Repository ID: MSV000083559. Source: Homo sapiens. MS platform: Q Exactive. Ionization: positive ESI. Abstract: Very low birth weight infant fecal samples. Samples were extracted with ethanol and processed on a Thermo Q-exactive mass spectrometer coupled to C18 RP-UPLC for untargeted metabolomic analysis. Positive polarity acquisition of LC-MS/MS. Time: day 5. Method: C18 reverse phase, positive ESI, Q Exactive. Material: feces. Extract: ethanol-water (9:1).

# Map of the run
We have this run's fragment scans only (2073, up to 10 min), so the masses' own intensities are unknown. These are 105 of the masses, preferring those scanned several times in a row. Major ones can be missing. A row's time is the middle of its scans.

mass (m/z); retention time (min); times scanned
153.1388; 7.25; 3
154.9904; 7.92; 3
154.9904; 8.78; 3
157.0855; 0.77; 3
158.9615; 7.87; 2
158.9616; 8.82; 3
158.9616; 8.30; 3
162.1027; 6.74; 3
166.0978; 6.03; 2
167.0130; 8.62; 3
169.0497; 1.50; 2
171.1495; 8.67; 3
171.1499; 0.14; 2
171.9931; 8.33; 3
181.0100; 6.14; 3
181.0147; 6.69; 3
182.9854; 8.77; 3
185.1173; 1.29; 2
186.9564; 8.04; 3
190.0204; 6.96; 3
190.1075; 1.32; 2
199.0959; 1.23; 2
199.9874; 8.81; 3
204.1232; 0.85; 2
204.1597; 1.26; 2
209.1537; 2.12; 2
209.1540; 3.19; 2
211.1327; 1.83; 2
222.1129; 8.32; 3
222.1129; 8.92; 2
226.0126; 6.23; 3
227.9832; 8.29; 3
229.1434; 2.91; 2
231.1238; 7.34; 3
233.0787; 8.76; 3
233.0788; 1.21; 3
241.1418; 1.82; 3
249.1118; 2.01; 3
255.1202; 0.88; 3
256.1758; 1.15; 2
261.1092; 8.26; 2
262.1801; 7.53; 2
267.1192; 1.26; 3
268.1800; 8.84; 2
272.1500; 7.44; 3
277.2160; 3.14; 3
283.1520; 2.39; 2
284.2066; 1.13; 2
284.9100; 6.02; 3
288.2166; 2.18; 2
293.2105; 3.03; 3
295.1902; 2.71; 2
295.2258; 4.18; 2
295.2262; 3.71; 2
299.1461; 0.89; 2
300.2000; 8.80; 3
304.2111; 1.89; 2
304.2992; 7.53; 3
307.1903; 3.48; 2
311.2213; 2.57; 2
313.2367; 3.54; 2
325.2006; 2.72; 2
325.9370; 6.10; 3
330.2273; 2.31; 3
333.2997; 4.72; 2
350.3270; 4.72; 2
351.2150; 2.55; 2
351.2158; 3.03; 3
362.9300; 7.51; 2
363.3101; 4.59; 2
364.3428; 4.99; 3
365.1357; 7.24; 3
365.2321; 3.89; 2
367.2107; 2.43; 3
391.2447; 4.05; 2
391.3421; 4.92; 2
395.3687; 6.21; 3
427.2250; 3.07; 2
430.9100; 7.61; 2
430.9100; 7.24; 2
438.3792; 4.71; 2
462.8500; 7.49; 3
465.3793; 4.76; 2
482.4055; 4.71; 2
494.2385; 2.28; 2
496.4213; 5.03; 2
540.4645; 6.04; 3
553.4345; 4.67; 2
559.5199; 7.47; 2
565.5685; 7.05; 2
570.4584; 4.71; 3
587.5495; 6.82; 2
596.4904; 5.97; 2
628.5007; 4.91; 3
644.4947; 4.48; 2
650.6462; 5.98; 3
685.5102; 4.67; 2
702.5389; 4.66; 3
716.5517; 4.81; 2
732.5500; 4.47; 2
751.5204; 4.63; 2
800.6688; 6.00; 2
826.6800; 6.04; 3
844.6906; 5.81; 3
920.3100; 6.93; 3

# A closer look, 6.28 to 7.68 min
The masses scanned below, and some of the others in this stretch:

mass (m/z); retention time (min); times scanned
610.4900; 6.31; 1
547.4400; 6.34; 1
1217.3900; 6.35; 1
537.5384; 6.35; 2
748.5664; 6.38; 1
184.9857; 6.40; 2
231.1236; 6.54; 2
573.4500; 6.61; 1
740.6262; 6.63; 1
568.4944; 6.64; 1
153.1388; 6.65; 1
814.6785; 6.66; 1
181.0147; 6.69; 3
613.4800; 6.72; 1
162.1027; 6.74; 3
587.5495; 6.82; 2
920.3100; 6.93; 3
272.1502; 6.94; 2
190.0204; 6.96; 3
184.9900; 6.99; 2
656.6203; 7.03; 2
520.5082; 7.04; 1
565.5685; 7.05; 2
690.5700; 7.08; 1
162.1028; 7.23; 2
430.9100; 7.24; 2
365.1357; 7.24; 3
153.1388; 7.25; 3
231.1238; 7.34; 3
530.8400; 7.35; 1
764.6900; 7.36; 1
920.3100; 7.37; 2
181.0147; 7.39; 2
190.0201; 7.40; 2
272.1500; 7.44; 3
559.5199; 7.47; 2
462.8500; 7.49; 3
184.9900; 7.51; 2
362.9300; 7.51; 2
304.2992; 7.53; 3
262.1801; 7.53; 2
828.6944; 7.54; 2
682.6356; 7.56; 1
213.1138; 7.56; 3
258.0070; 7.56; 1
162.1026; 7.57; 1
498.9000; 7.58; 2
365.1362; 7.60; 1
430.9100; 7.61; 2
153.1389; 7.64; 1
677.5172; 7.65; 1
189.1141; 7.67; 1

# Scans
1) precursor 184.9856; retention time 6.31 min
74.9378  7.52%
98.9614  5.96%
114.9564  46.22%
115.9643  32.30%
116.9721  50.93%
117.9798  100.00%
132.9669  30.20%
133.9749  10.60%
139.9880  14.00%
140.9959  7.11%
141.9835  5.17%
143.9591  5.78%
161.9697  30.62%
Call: Reads as inorganic or metal-containing ion.

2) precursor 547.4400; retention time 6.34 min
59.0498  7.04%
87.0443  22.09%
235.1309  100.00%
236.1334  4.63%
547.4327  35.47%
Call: By mass alone: 87.0443 C4H7O2+, 59.0498 C3H7O+. No confident formula. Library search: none.

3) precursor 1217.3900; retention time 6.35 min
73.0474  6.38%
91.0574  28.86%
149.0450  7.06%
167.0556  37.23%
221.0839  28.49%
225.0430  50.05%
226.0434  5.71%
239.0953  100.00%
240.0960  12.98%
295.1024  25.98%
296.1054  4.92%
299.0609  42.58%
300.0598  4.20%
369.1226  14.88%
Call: Reads as siloxane background ion.

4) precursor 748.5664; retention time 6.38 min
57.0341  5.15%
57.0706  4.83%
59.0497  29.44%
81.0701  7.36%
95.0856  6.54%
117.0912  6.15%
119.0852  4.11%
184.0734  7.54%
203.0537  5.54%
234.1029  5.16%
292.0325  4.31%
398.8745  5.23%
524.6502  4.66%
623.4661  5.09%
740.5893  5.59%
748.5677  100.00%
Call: By mass alone: 119.0852 C9H11+, 117.0912 C6H13O2+, 95.0856 C7H11+, 81.0701 C6H9+, 59.0497 C3H7O+, 57.0706 C4H9+, 57.0341 C3H5O+. No confident formula. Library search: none.

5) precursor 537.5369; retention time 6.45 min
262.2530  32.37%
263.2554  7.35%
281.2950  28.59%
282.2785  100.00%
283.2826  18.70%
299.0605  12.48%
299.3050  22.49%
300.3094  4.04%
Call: Likely formula C34H68N2O2 ([M+H]+, ion C34H69N2O2+).
Structure candidates for C34H68N2O2 [M+H]+, most likely first:
  N-[2-(hexadecanoylamino)ethyl]hexadecanamide, CCCCCCCCCCCCCCCC(=O)NCCNC(=O)CCCCCCCCCCCCCCC: 0.45
  2-hexyl-N-[2-(2-hexyldecanoylamino)ethyl]decanamide, CCCCCCCCC(CCCCCC)C(=O)NCCNC(=O)C(CCCCCC)CCCCCCCC: 0.04
  other: 0.51
Peaks:
  299.3050 = C18H39N2O+
  282.2785 = C18H36NO+
  281.2950 = C18H37N2+
  262.2530 = C18H32N+

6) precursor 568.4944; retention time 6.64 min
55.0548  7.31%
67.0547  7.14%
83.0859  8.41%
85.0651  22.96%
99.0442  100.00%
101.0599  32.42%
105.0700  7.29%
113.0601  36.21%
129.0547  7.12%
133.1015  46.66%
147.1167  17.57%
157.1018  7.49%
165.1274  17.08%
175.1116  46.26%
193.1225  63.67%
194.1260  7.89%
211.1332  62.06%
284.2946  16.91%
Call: Formula only (level 4): C34H62O5, [M+NH4]+.
Peaks:
  284.2946 = C18H38NO+
  211.1332 = C12H19O3+
  193.1225 = C12H17O2+
  175.1116 = C12H15O+
  165.1274 = C11H17O+
  157.1018 = C12H13+
  147.1167 = C11H15+
  133.1015 = C10H13+
  129.0547 = C6H9O3+
  113.0601 = C6H9O2+
  105.0700 = C8H9+
  101.0599 = C5H9O2+
  99.0442 = C5H7O2+
  85.0651 = C5H9O+
  83.0859 = C6H11+
  67.0547 = C5H7+
  55.0548 = C4H7+

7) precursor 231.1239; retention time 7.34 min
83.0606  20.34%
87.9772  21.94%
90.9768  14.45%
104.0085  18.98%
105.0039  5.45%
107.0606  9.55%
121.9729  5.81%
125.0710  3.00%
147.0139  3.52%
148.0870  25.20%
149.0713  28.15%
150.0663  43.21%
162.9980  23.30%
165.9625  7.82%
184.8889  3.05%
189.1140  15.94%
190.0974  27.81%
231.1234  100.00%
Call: Tentative composition C12H15N4O+. The call may need more than this one scan.
Peaks:
  231.1234 = C12H15N4O+ precursor
  190.0974 = C10H12N3O+ (loss of C2H3N)
  189.1140 = C10H13N4+ (loss of C2H2O)
  150.0663 = C7H8N3O+ (loss of C5H7N)
  149.0713 = C8H9N2O+ (loss of C4H6N2)
  148.0870 = C8H10N3+ (loss of C4H5NO)
  125.0710 = C6H9N2O+ (loss of C6H6N2)
  107.0606 = C6H7N2+ (loss of C6H8N2O)
  83.0606 = C4H7N2+ (loss of C8H8N2O)

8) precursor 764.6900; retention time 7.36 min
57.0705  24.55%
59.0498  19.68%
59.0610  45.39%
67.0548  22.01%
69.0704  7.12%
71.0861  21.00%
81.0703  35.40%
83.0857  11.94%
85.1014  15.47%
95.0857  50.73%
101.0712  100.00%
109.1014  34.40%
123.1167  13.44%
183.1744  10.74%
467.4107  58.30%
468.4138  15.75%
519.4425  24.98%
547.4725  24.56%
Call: By mass alone: 123.1167 C9H15+, 109.1014 C8H13+, 101.0712 C4H9N2O+, 95.0857 C7H11+, 85.1014 C6H13+, 83.0857 C6H11+, 81.0703 C6H9+, 71.0861 C5H11+, 69.0704 C5H9+, 67.0548 C5H7+, 59.0610 C2H7N2+, 59.0498 C3H7O+, 57.0705 C4H9+. No confident formula. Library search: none.

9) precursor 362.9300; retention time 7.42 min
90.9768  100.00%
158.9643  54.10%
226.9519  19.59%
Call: Reads as salt cluster ion.

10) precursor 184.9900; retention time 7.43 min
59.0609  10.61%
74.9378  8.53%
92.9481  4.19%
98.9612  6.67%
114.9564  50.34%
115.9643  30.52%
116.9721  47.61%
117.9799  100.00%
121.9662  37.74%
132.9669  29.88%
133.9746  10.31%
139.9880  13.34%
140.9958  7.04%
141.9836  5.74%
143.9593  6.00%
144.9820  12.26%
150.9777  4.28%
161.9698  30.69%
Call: Reads as inorganic or metal-containing ion.

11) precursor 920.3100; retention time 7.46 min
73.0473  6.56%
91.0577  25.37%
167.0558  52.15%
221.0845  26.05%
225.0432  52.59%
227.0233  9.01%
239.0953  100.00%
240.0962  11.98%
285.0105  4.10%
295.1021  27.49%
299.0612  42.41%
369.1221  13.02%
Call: Reads as siloxane background ion.

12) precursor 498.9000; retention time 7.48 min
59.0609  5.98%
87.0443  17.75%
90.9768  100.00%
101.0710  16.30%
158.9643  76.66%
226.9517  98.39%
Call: Reads as salt cluster ion.

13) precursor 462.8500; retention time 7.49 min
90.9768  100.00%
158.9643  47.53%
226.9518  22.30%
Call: Reads as salt cluster ion (C4H8O10Cl2Na6K+).

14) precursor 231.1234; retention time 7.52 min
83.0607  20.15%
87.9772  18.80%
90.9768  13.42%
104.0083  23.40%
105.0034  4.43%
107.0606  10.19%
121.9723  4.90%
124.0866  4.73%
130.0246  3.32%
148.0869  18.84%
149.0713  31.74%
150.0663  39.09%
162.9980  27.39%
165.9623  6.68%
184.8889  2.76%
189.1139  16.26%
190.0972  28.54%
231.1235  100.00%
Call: Tentative composition C12H15N4O+.
Peaks:
  231.1235 = C12H15N4O+ precursor
  190.0972 = C10H12N3O+ (loss of C2H3N)
  189.1139 = C10H13N4+ (loss of C2H2O)
  150.0663 = C7H8N3O+ (loss of C5H7N)
  149.0713 = C8H9N2O+ (loss of C4H6N2)
  148.0869 = C8H10N3+ (loss of C4H5NO)
  124.0866 = C6H10N3+ (loss of C6H5NO)
  107.0606 = C6H7N2+ (loss of C6H8N2O)
  83.0607 = C4H7N2+ (loss of C8H8N2O)

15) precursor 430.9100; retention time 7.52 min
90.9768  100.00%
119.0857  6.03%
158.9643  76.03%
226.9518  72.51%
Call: Reads as salt cluster ion.

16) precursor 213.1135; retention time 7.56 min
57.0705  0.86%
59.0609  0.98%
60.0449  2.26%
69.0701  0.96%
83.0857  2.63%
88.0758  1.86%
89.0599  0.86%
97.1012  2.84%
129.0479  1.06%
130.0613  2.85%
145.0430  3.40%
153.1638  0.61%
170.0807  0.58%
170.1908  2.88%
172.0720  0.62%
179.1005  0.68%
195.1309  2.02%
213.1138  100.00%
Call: Tentative composition C12H13N4+. Another ion of the same compound would help confirm this.

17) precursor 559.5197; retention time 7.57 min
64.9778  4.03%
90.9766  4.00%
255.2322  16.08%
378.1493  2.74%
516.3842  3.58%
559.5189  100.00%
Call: Tentative composition C36H67N2O2+.
Peaks:
  559.5189 = C36H67N2O2+ precursor
  255.2322 = C16H31O2+

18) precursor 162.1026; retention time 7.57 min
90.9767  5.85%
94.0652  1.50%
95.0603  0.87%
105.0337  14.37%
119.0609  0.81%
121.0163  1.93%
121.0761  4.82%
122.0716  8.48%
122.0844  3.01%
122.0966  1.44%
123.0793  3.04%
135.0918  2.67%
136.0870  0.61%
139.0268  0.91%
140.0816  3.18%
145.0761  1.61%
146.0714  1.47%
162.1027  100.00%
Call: The ion is C9H12N3+.
Peaks:
  162.1027 = C9H12N3+ precursor
  146.0714 = C8H8N3+ (loss of CH4)
  145.0761 = C9H9N2+ (loss of NH3)
  136.0870 = C7H10N3+ (loss of C2H2)
  135.0918 = C8H11N2+ (loss of HCN)
  123.0793 = C6H9N3+•
  122.0966 = C8H12N+ (loss of CN2)
  122.0844 = C7H10N2+•
  122.0716 = C6H8N3+ (loss of C3H4)
  121.0761 = C7H9N2+ (loss of C2H3N)
  119.0609 = C7H7N2+ (loss of C2H5N)
  95.0603 = C5H7N2+ (loss of C4H5N)
  94.0652 = C6H8N+ (loss of C3H4N2)

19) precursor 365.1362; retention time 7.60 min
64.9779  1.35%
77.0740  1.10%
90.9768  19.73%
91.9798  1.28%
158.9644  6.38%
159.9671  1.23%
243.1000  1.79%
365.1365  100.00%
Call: Tentative composition C20H22NaO5+. Another ion of the same compound would help confirm this.

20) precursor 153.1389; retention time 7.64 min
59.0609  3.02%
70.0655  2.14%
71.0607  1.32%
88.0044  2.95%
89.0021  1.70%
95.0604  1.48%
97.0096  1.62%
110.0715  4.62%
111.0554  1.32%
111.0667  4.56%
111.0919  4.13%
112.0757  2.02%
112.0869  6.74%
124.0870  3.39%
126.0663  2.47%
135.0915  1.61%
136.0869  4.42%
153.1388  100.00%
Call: Tentative composition C9H17N2+. This scan alone may not settle the call.

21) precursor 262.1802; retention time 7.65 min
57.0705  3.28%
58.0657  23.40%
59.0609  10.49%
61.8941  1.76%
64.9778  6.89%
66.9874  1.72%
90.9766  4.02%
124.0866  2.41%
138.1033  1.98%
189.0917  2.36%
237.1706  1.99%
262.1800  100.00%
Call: Likely formula C16H23NO2 ([M+H]+, ion C16H24NO2+). This scan alone may not settle the call.
Peaks:
  262.1800 = C16H24NO2+ precursor
  189.0917 = C12H13O2+ (loss of C4H11N)
  58.0657 = C3H8N+
  57.0705 = C4H9+

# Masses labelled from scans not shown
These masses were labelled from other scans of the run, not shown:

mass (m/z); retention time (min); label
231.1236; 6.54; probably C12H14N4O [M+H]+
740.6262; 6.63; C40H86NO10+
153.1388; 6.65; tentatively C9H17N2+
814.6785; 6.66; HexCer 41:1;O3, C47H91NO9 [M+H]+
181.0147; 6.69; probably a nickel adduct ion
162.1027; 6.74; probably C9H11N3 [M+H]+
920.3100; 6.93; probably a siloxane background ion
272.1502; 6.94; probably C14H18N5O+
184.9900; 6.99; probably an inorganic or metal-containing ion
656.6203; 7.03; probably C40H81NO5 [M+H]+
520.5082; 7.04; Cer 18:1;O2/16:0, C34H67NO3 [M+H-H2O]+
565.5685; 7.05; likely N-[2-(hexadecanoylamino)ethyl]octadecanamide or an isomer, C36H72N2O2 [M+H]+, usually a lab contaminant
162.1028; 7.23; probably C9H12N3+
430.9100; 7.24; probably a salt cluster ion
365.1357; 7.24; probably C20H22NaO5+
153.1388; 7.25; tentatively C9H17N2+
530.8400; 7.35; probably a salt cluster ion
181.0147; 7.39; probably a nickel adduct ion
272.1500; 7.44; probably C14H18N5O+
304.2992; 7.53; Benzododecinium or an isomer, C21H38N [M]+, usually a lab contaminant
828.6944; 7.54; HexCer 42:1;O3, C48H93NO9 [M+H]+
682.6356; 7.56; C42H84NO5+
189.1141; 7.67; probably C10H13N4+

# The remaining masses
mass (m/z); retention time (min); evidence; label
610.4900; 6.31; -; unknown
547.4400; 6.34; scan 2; unknown
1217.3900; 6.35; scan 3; probably a siloxane background ion
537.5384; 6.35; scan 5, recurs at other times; probably C34H68N2O2 [M+H]+ (perhaps background, or a peak's tail)
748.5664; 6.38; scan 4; unknown
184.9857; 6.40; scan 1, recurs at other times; probably an inorganic or metal-containing ion (perhaps background, or a peak's tail)
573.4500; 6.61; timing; probably [M+Na]+ of the molecule that gives 568.4944 (C34H62O5)
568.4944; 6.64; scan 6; probably C34H62O5 [M+NH4]+
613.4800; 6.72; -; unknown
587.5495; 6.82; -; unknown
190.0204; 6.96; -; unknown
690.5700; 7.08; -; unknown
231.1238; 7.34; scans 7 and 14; tentatively C12H15N4O+
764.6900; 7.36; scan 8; unknown
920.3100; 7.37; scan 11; probably a siloxane background ion
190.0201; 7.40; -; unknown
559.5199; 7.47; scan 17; tentatively C36H67N2O2+
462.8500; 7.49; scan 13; probably a salt cluster ion
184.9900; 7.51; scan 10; probably an inorganic or metal-containing ion
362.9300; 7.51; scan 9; probably a salt cluster ion
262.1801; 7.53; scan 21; probably C16H23NO2 [M+H]+
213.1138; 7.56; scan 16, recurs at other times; tentatively C12H13N4+ (perhaps background, or a peak's tail)
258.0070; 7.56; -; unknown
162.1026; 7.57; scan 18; C9H12N3+
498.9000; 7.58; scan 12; probably a salt cluster ion
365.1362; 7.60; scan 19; tentatively C20H22NaO5+
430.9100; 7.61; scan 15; probably a salt cluster ion
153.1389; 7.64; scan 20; tentatively C9H17N2+
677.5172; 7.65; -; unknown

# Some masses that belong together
- At 6.64 min, 2 masses probably come from one molecule, C34H62O5: 568.4944 [M+NH4]+ and 573.4500 [M+Na]+.